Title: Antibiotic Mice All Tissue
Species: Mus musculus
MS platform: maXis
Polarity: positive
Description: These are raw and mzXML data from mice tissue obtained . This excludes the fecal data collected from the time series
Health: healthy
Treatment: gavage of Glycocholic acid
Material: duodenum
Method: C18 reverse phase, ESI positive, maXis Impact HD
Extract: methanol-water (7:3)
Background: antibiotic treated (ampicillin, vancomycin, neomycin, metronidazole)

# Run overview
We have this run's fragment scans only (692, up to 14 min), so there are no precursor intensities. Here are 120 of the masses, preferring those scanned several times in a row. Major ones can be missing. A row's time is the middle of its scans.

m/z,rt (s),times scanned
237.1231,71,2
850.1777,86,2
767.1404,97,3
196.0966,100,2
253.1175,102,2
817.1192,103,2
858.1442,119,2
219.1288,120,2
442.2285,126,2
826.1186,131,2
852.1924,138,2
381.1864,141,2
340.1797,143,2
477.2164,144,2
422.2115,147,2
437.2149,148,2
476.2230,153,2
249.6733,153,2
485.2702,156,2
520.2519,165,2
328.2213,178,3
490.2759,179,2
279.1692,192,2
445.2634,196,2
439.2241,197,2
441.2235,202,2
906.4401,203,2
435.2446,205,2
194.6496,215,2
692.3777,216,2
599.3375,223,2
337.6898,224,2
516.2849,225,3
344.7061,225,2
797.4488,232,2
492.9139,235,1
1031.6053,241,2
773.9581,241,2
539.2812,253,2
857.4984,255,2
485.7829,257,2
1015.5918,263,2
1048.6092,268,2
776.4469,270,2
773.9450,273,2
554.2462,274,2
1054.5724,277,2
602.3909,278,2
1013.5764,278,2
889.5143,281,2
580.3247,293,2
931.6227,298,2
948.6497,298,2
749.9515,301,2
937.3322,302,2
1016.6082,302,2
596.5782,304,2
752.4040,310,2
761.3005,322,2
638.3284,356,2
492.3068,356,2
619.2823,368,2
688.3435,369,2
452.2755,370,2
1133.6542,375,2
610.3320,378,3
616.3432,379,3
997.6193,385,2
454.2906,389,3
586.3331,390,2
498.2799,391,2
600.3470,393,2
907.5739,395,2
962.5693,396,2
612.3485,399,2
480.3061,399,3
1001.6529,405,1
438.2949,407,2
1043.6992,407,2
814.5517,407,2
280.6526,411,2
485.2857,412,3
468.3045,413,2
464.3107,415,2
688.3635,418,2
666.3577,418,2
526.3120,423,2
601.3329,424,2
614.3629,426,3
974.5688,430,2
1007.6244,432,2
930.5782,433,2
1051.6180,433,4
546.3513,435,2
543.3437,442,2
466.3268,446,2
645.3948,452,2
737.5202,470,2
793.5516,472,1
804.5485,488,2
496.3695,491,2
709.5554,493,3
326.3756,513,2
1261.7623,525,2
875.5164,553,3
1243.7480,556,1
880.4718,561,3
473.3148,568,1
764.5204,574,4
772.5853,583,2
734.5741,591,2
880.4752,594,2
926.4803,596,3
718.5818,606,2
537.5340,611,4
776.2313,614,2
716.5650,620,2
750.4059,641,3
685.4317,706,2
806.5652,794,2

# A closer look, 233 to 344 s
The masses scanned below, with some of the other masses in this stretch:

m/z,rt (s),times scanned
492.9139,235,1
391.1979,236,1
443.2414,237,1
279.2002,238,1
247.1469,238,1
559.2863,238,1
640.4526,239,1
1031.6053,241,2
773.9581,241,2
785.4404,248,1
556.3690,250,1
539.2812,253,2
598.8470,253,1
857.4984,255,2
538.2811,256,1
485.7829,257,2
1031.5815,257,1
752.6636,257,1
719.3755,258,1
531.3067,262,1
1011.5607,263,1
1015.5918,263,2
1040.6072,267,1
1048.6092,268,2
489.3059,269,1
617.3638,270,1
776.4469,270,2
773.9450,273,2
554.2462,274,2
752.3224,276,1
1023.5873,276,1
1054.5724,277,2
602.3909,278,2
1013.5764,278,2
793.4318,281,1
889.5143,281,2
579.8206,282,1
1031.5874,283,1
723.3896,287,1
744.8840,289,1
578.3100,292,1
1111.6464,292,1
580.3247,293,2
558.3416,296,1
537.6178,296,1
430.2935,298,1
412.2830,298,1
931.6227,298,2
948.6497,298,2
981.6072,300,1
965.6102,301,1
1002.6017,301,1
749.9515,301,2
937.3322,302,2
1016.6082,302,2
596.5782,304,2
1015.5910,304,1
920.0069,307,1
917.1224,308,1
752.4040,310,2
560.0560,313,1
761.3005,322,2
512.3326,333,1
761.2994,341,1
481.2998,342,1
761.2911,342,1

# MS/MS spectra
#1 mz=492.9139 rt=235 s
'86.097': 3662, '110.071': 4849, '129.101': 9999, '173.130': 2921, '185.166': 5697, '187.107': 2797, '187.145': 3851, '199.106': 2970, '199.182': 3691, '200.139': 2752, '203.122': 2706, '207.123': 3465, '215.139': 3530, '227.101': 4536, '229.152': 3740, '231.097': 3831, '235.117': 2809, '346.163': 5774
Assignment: Unassigned.

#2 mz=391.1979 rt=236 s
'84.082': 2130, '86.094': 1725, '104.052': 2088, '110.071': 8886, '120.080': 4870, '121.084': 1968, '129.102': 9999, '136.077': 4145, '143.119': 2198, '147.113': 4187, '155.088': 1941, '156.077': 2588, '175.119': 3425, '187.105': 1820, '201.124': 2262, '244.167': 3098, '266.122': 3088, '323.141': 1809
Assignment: By mass alone: 129.102 C6H13N2O+, 120.080 C8H10N+. Often a marker: 120.080 (phenylalanine immonium); isomers are possible.

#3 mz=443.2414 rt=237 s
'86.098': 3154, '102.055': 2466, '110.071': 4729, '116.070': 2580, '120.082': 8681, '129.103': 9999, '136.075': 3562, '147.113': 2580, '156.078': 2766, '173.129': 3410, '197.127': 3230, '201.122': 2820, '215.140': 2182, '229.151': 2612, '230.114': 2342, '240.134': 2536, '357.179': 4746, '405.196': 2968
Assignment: By mass alone: 136.075 C8H10NO+, 116.070 C5H10NO2+, 102.055 C4H8NO2+. Often a marker: 136.075 (tyrosine immonium); isomers are possible.

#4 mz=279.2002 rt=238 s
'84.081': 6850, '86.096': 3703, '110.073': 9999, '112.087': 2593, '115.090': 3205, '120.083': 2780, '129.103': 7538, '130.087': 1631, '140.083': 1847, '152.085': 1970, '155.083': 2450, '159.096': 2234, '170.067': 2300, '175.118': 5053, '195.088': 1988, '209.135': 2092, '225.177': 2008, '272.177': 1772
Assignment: By mass alone: 86.096 C5H12N+. Often a marker: 86.096 (leucine or isoleucine immonium); isomers are possible.

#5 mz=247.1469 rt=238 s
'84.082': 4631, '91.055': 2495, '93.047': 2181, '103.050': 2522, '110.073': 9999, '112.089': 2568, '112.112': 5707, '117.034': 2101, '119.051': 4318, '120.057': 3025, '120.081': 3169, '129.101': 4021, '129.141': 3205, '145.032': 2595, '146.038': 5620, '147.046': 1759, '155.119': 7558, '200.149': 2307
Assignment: Not annotated.

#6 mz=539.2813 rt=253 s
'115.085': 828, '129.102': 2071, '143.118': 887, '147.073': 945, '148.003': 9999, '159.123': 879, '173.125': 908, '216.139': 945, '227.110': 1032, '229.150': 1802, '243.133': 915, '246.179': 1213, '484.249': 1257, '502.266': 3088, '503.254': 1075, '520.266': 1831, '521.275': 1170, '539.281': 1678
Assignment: By mass alone: 159.123 C6H15N4O+, 129.102 C6H13N2O+.

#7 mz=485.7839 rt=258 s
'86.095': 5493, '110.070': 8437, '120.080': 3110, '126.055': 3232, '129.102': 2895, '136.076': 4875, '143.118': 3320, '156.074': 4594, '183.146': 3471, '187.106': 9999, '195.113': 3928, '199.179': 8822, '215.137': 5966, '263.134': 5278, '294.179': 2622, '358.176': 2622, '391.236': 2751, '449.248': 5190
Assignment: By mass alone: 143.118 C7H15N2O+, 136.076 C8H10NO+, 129.102 C6H13N2O+, 120.080 C8H10N+, 86.095 C5H12N+. Often a marker: 136.076 (tyrosine immonium), 120.080 (phenylalanine immonium), 86.095 (leucine or isoleucine immonium); isomers are possible.

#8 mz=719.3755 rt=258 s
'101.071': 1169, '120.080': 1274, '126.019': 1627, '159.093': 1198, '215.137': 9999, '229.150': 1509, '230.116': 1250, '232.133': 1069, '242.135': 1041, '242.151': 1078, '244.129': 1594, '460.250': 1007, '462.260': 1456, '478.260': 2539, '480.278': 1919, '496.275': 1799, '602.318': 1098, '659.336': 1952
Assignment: By mass alone: 120.080 C8H10N+, 101.071 C4H9N2O+.

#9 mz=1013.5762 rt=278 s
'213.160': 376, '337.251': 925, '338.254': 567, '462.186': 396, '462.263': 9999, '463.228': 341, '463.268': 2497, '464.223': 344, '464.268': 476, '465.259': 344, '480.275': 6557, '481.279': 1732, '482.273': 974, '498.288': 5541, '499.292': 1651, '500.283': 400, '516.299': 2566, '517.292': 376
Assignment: Tentative composition C52H89N2O13S2+. This ion alone may not settle the call.

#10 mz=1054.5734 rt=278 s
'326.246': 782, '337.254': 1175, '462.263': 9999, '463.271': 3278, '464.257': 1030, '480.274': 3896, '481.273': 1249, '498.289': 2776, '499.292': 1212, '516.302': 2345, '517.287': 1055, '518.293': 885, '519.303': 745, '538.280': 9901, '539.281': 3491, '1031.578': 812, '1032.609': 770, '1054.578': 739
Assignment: Ion formula C52H90N2NaO14S2+; adduct and structure open. The selected precursor is its M+1 isotope peak.

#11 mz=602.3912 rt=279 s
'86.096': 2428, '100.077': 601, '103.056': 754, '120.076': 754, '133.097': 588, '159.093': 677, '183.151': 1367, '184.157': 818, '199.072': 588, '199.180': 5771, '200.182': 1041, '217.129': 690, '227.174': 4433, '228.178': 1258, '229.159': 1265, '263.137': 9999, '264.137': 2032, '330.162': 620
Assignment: Fragment formulas: 263.137 C14H19N2O3+, 227.174 C12H23N2O2+, 199.180 C11H23N2O+, 86.096 C5H12N+. C32H52N5O6+; most likely C32H51N5O6 as [M+H]+. No structure assigned. Likely class: Polypeptides.
Structure candidates for C32H51N5O6 [M+H]+, most likely first:
  CCC(C)C(N)C(=O)NC(C(=O)NC(C(=O)N1CCCC1C(=O)NC(Cc1ccccc1)C(=O)O)C(C)CC)C(C)CC (in silico), p=0.11
  none of these, p=0.89

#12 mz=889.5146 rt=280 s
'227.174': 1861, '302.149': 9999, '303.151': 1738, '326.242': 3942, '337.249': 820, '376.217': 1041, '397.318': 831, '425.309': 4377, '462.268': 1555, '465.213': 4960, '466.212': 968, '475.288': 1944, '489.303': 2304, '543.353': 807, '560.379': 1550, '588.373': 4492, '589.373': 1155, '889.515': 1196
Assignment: Tentatively CC(C)CC(N)C(=O)NC(CC(C)C)C(=O)NC(C(=O)NC(C(=O)NC(Cc1ccc(O)cc1)C(=O)N1CCCC1C(=O)NC(Cc1c[nH]c2ccccc12)C(=O)O)C(C)C)C(C)C or a related isomer (C47H68N8O9, [M+H]+).

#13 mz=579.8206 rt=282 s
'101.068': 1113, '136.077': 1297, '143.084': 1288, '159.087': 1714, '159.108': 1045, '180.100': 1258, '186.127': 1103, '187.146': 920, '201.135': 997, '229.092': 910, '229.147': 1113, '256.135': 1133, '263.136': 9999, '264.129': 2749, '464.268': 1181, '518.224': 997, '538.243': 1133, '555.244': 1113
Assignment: Not annotated.

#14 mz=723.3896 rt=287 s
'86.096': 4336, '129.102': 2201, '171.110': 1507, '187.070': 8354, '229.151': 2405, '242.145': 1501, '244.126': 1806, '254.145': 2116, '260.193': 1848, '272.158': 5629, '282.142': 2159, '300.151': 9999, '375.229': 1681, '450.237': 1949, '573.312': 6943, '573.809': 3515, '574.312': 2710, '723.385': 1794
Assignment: By mass alone: 129.102 C6H13N2O+, 86.096 C5H12N+. Often a marker: 86.096 (leucine or isoleucine immonium); isomers are possible.

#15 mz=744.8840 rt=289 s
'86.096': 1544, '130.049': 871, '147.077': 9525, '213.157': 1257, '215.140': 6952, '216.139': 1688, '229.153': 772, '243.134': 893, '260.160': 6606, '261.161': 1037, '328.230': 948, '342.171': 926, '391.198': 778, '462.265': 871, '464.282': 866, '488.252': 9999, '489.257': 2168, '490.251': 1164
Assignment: By mass alone: 130.049 C5H8NO3+, 86.096 C5H12N+. Often a marker: 86.096 (leucine or isoleucine immonium); isomers are possible.

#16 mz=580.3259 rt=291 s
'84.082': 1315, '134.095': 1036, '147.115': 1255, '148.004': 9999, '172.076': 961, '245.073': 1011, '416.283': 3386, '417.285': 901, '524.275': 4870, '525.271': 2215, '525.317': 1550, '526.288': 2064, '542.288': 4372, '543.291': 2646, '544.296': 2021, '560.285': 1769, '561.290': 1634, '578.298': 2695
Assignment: Tentative composition C29H51NNaO7S+.

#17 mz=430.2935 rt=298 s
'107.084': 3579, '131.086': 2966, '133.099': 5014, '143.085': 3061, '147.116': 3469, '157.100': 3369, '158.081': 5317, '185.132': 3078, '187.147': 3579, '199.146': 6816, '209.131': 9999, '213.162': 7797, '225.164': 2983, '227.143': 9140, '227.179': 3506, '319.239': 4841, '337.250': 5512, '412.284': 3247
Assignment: Fragments: 337.250 C24H33O+, 227.143 C16H19O+, 213.162 C16H21+, 209.131 C16H17+, 199.146 C15H19+, 158.081 C7H12NO3+. Tentatively glycocholic acid, CC(CCC(=O)NCC(=O)O)C1CCC2C3C(O)CC4CC(O)CCC4(C)C3CC(O)C12C (C26H43NO6, [M+H-2H2O]+). Likely class: Steroids and steroid derivatives.
Structure candidates for C26H43NO6 [M+H-2H2O]+, most likely first:
  glycocholic acid, CC(CCC(=O)NCC(=O)O)C1CCC2C3C(O)CC4CC(O)CCC4(C)C3CC(O)C12C, p=0.66
  CC(CCC(=O)NCC(=O)O)C1CCC2C3(O)CCC4CC(O)CCC4(C)C3CC(O)C12C, p=0.07
  none of these, p=0.27

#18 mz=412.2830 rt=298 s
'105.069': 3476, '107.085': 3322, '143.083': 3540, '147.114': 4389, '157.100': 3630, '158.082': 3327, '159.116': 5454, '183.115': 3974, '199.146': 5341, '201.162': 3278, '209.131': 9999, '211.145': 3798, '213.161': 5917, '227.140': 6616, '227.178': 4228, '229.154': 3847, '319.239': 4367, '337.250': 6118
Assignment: Neutral losses: C2H5NO2 to 337.250. Fragments: 337.250 C24H33O+, 319.239 C24H31+, 209.131 C16H17+, 159.116 C12H15+. Ion formula C26H38NO3+; adduct and structure open. May be an in-source fragment.

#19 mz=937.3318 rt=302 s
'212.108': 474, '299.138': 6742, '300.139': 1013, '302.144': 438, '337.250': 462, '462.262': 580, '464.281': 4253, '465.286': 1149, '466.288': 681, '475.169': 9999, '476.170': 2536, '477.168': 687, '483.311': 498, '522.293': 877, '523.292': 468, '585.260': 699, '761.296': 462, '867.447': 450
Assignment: Tentatively Bilirubin diglucuronide, C=CC1=C(C)C(=Cc2[nH]c(Cc3[nH]c(C=C4NC(=O)C(C)=C4C=C)c(C)c3CCC(=O)OC3OC(C(=O)O)C(O)C(O)C3O)c(CCC(=O)OC3OC(C(=O)O)C(O)C(O)C3O)c2C)NC1=O or a related isomer (C45H52N4O18, [M+H]+). Likely class: Tetrapyrroles and derivatives.
Structure candidates for C45H52N4O18 [M+H]+, most likely first:
  Bilirubin diglucuronide, C=CC1=C(C)C(=Cc2[nH]c(Cc3[nH]c(C=C4NC(=O)C(C)=C4C=C)c(C)c3CCC(=O)OC3OC(C(=O)O)C(O)C(O)C3O)c(CCC(=O)OC3OC(C(=O)O)C(O)C(O)C3O)c2C)NC1=O, p=0.30
  C=CC1=C(C)C(OC(=O)C2OC(O)C(O)C(O)C2O)=NC1=Cc1[nH]c(Cc2[nH]c(C=C3N=C(OC(=O)C4OC(O)C(O)C(O)C4O)C(C=C)=C3C)c(C)c2CCC(=O)O)c(CCC(=O)O)c1C, p=0.04
  none of these, p=0.66

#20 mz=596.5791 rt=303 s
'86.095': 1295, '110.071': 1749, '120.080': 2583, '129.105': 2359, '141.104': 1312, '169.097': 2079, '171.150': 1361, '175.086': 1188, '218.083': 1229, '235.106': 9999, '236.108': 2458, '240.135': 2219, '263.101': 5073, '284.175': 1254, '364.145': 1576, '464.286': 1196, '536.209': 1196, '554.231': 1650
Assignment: By mass alone: 169.097 C8H13N2O2+, 120.080 C8H10N+, 110.071 C5H8N3+. Often a marker: 120.080 (phenylalanine immonium), 110.071 (histidine immonium); isomers are possible.

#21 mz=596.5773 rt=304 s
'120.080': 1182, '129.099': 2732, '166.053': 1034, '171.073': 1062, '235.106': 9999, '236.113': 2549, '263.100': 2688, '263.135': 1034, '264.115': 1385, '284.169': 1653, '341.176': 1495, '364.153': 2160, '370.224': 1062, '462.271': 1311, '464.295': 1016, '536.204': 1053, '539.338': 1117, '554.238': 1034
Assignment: By mass alone: 120.080 C8H10N+.

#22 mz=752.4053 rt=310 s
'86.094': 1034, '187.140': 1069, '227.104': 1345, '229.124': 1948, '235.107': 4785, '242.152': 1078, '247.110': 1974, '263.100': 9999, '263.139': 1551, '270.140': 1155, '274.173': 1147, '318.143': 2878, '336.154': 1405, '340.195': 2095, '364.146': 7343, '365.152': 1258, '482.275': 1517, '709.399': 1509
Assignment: Neutral losses: HNCO to 709.399.

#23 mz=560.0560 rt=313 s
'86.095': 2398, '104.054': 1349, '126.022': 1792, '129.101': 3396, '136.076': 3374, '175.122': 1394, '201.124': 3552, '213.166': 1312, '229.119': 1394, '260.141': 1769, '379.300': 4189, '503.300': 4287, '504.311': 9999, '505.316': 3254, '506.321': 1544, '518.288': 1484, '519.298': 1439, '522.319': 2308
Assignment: By mass alone: 136.076 C8H10NO+, 86.095 C5H12N+. Often a marker: 136.076 (tyrosine immonium), 86.095 (leucine or isoleucine immonium); isomers are possible.

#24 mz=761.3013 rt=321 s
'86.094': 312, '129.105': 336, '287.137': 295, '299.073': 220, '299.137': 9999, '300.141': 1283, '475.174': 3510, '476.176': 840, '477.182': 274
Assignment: Tentatively Bilirubin glucuronide, C=CC1=C(C)C(=Cc2[nH]c(Cc3[nH]c(C=C4NC(=O)C(C)=C4C=C)c(C)c3CCC(=O)O)c(CCC(=O)OC3OC(C(=O)O)C(O)C(O)C3O)c2C)NC1=O or a related isomer (C39H44N4O12, [M+H]+). Likely class: Tetrapyrroles and derivatives.
Structure candidates for C39H44N4O12 [M+H]+, most likely first:
  Bilirubin glucuronide, C=CC1=C(C)C(=Cc2[nH]c(Cc3[nH]c(C=C4NC(=O)C(C)=C4C=C)c(C)c3CCC(=O)O)c(CCC(=O)OC3OC(C(=O)O)C(O)C(O)C3O)c2C)NC1=O, p=0.23
  mono(glucosyluronic acid)bilirubin, C=CC1=C(C)C(=Cc2[nH]c(Cc3[nH]c(C=C4NC(=O)C(C)=C4C=C)c(C)c3CCC(=O)OC3OC(C(=O)O)C(O)C(O)C3O)c(CCC(=O)O)c2C)NC1=O, p=0.21
  C=CC1=C(C)C(=Cc2[nH]c(Cc3[nH]c(C=C4NC(=O)C(C)=C4C=C)c(C)c3CCC(=O)O)c(CCC(=O)OC3C(O)C(O)OC(C(=O)O)C3O)c2C)NC1=O, p=0.03
  C=CC1=C(C)C(=Cc2[nH]c(Cc3[nH]c(C=C4NC(=O)C(C)=C4C=C)c(C)c3CCC(=O)O)c(CCC(=O)OC3C(O)OC(C(=O)O)C(O)C3O)c2C)NC1=O, p=0.03
  none of these, p=0.50

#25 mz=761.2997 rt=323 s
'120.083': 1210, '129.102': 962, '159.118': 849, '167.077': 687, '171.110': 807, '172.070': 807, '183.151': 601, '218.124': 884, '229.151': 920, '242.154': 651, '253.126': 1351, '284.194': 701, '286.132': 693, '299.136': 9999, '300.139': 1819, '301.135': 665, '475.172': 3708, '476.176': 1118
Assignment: Tentative composition C39H45N4O12+.
Structure candidates for C39H44N4O12 [M+H]+, most likely first:
  Bilirubin glucuronide, C=CC1=C(C)C(=Cc2[nH]c(Cc3[nH]c(C=C4NC(=O)C(C)=C4C=C)c(C)c3CCC(=O)O)c(CCC(=O)OC3OC(C(=O)O)C(O)C(O)C3O)c2C)NC1=O, p=0.22
  mono(glucosyluronic acid)bilirubin, C=CC1=C(C)C(=Cc2[nH]c(Cc3[nH]c(C=C4NC(=O)C(C)=C4C=C)c(C)c3CCC(=O)OC3OC(C(=O)O)C(O)C(O)C3O)c(CCC(=O)O)c2C)NC1=O, p=0.10
  C=CC1=C(C)C(=Cc2[nH]c(Cc3[nH]c(C=C4NC(=O)C(C)=C4C=C)c(C)c3CCC(=O)O)c(CCC(=O)OC3C(O)OC(C(=O)O)C(O)C3O)c2C)NC1=O, p=0.05
  C=CC1=C(C)C(=CC2=NC(Cc3[nH]c(C=C4NC(=O)C(C)=C4C=C)c(C)c3CCC(=O)OC3OC(C(=O)O)C(O)C(O)C3O)C(CCC(=O)O)=C2C)NC1=O, p=0.05
  none of these, p=0.58

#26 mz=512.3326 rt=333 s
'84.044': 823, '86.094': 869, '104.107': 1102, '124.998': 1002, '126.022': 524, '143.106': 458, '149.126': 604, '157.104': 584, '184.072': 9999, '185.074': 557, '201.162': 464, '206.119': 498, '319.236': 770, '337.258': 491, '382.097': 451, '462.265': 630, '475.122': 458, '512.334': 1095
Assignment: Fragments: 201.162 C15H21+, 184.072 C5H15NO4P+, 143.106 C8H15O2+, 104.107 C5H14NO+, 84.044 C4H6NO+. C24H51NO8P+; most likely C24H50NO8P as [M+H]+. No structure assigned. Likely class: Glycerophospholipids.

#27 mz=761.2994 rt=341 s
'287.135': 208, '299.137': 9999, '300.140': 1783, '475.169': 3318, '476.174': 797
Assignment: Fragment formulas: 475.169 C23H27N2O9+, 299.137 C17H19N2O3+. Tentatively Bilirubin glucuronide, C=CC1=C(C)C(=Cc2[nH]c(Cc3[nH]c(C=C4NC(=O)C(C)=C4C=C)c(C)c3CCC(=O)O)c(CCC(=O)OC3OC(C(=O)O)C(O)C(O)C3O)c2C)NC1=O or a related isomer (C39H44N4O12, [M+H]+).
Structure candidates for C39H44N4O12 [M+H]+, most likely first:
  Bilirubin glucuronide, C=CC1=C(C)C(=Cc2[nH]c(Cc3[nH]c(C=C4NC(=O)C(C)=C4C=C)c(C)c3CCC(=O)O)c(CCC(=O)OC3OC(C(=O)O)C(O)C(O)C3O)c2C)NC1=O, p=0.23
  mono(glucosyluronic acid)bilirubin, C=CC1=C(C)C(=Cc2[nH]c(Cc3[nH]c(C=C4NC(=O)C(C)=C4C=C)c(C)c3CCC(=O)OC3OC(C(=O)O)C(O)C(O)C3O)c(CCC(=O)O)c2C)NC1=O, p=0.21
  C=CC1=C(C)C(=Cc2[nH]c(Cc3[nH]c(C=C4NC(=O)C(C)=C4C=C)c(C)c3CCC(=O)O)c(CCC(=O)OC3C(O)C(O)OC(C(=O)O)C3O)c2C)NC1=O, p=0.03
  C=CC1=C(C)C(=Cc2[nH]c(Cc3[nH]c(C=C4NC(=O)C(C)=C4C=C)c(C)c3CCC(=O)O)c(CCC(=O)OC3C(O)OC(C(=O)O)C(O)C3O)c2C)NC1=O, p=0.03
  none of these, p=0.50

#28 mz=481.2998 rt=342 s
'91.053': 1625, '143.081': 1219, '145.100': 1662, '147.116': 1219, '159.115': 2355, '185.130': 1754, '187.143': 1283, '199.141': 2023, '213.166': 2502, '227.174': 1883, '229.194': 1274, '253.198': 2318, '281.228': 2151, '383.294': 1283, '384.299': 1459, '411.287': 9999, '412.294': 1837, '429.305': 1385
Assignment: By mass alone: 147.116 C11H15+, 145.100 C11H13+, 143.081 C6H11N2O2+.

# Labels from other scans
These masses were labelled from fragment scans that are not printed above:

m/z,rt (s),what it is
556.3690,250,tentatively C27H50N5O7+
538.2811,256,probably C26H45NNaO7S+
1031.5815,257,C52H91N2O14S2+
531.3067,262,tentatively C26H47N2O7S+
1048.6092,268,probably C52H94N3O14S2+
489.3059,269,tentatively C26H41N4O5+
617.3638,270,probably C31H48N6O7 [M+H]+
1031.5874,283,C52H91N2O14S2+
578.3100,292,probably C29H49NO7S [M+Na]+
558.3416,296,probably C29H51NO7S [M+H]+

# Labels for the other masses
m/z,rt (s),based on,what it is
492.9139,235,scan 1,unassigned
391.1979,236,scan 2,unassigned
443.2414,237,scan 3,unassigned
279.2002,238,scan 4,unassigned
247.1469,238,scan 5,unassigned
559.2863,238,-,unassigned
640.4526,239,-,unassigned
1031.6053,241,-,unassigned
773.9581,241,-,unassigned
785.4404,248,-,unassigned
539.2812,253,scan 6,unassigned
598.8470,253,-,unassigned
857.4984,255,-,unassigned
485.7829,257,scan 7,unassigned
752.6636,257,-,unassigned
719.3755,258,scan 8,unassigned
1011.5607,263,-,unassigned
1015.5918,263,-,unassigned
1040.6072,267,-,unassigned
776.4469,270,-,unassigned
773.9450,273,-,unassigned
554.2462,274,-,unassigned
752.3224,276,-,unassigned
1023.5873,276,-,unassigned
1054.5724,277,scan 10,perhaps an isotope peak of C52H90N2NaO14S2+
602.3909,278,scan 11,probably C32H51N5O6 [M+H]+
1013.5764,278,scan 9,tentatively C52H89N2O13S2+
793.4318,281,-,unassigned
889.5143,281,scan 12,"tentatively CC(C)CC(N)C(=O)NC(CC(C)C)C(=O)NC(C(=O)NC(C(=O)NC(Cc1ccc(O)cc1)C(=O)N1CCCC1C(=O)NC(Cc1c[nH]c2ccccc12)C(=O)O)C(C)C)C(C)C or an isomer, C47H68N8O9 [M+H]+"
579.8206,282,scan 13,unassigned
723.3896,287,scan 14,unassigned
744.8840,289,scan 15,unassigned
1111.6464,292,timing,probably [2M+H]+ of the molecule that gives 578.3100 (C29H49NO7S)
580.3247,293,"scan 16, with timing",probably [M+Na]+ of the molecule that gives 558.3416 (C29H51NO7S)
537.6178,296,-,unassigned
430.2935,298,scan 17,"tentatively glycocholic acid, C26H43NO6 [M+H-2H2O]+"
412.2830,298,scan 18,probably C26H38NO3+
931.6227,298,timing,probably [2M+H]+ of the molecule that gives 430.2935 (tentatively glycocholic acid)
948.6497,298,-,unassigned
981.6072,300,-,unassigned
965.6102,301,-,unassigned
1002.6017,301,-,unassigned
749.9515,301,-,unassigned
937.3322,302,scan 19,"tentatively Bilirubin diglucuronide or an isomer, C45H52N4O18 [M+H]+"
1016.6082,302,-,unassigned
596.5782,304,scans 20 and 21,unassigned
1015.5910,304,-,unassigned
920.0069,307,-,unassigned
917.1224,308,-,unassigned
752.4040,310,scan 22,unassigned
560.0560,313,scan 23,unassigned
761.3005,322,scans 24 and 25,"tentatively Bilirubin glucuronide or an isomer, C39H44N4O12 [M+H]+"
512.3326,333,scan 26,probably C24H50NO8P [M+H]+
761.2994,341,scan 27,"tentatively Bilirubin glucuronide or an isomer, C39H44N4O12 [M+H]+"
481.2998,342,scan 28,unassigned
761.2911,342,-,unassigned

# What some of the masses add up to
- At 292 s, 2 masses probably come from one molecule, C29H49NO7S: 578.3100 [M+Na]+ and 1111.6464 [2M+H]+.
- At 296 s, 2 masses probably come from one molecule, C29H51NO7S: 558.3416 [M+H]+ and 580.3247 [M+Na]+.
- At 298 s, 2 masses probably come from one molecule, tentatively glycocholic acid (C26H43NO6): 430.2935 [M+H-2H2O]+ and 931.6227 [2M+H]+.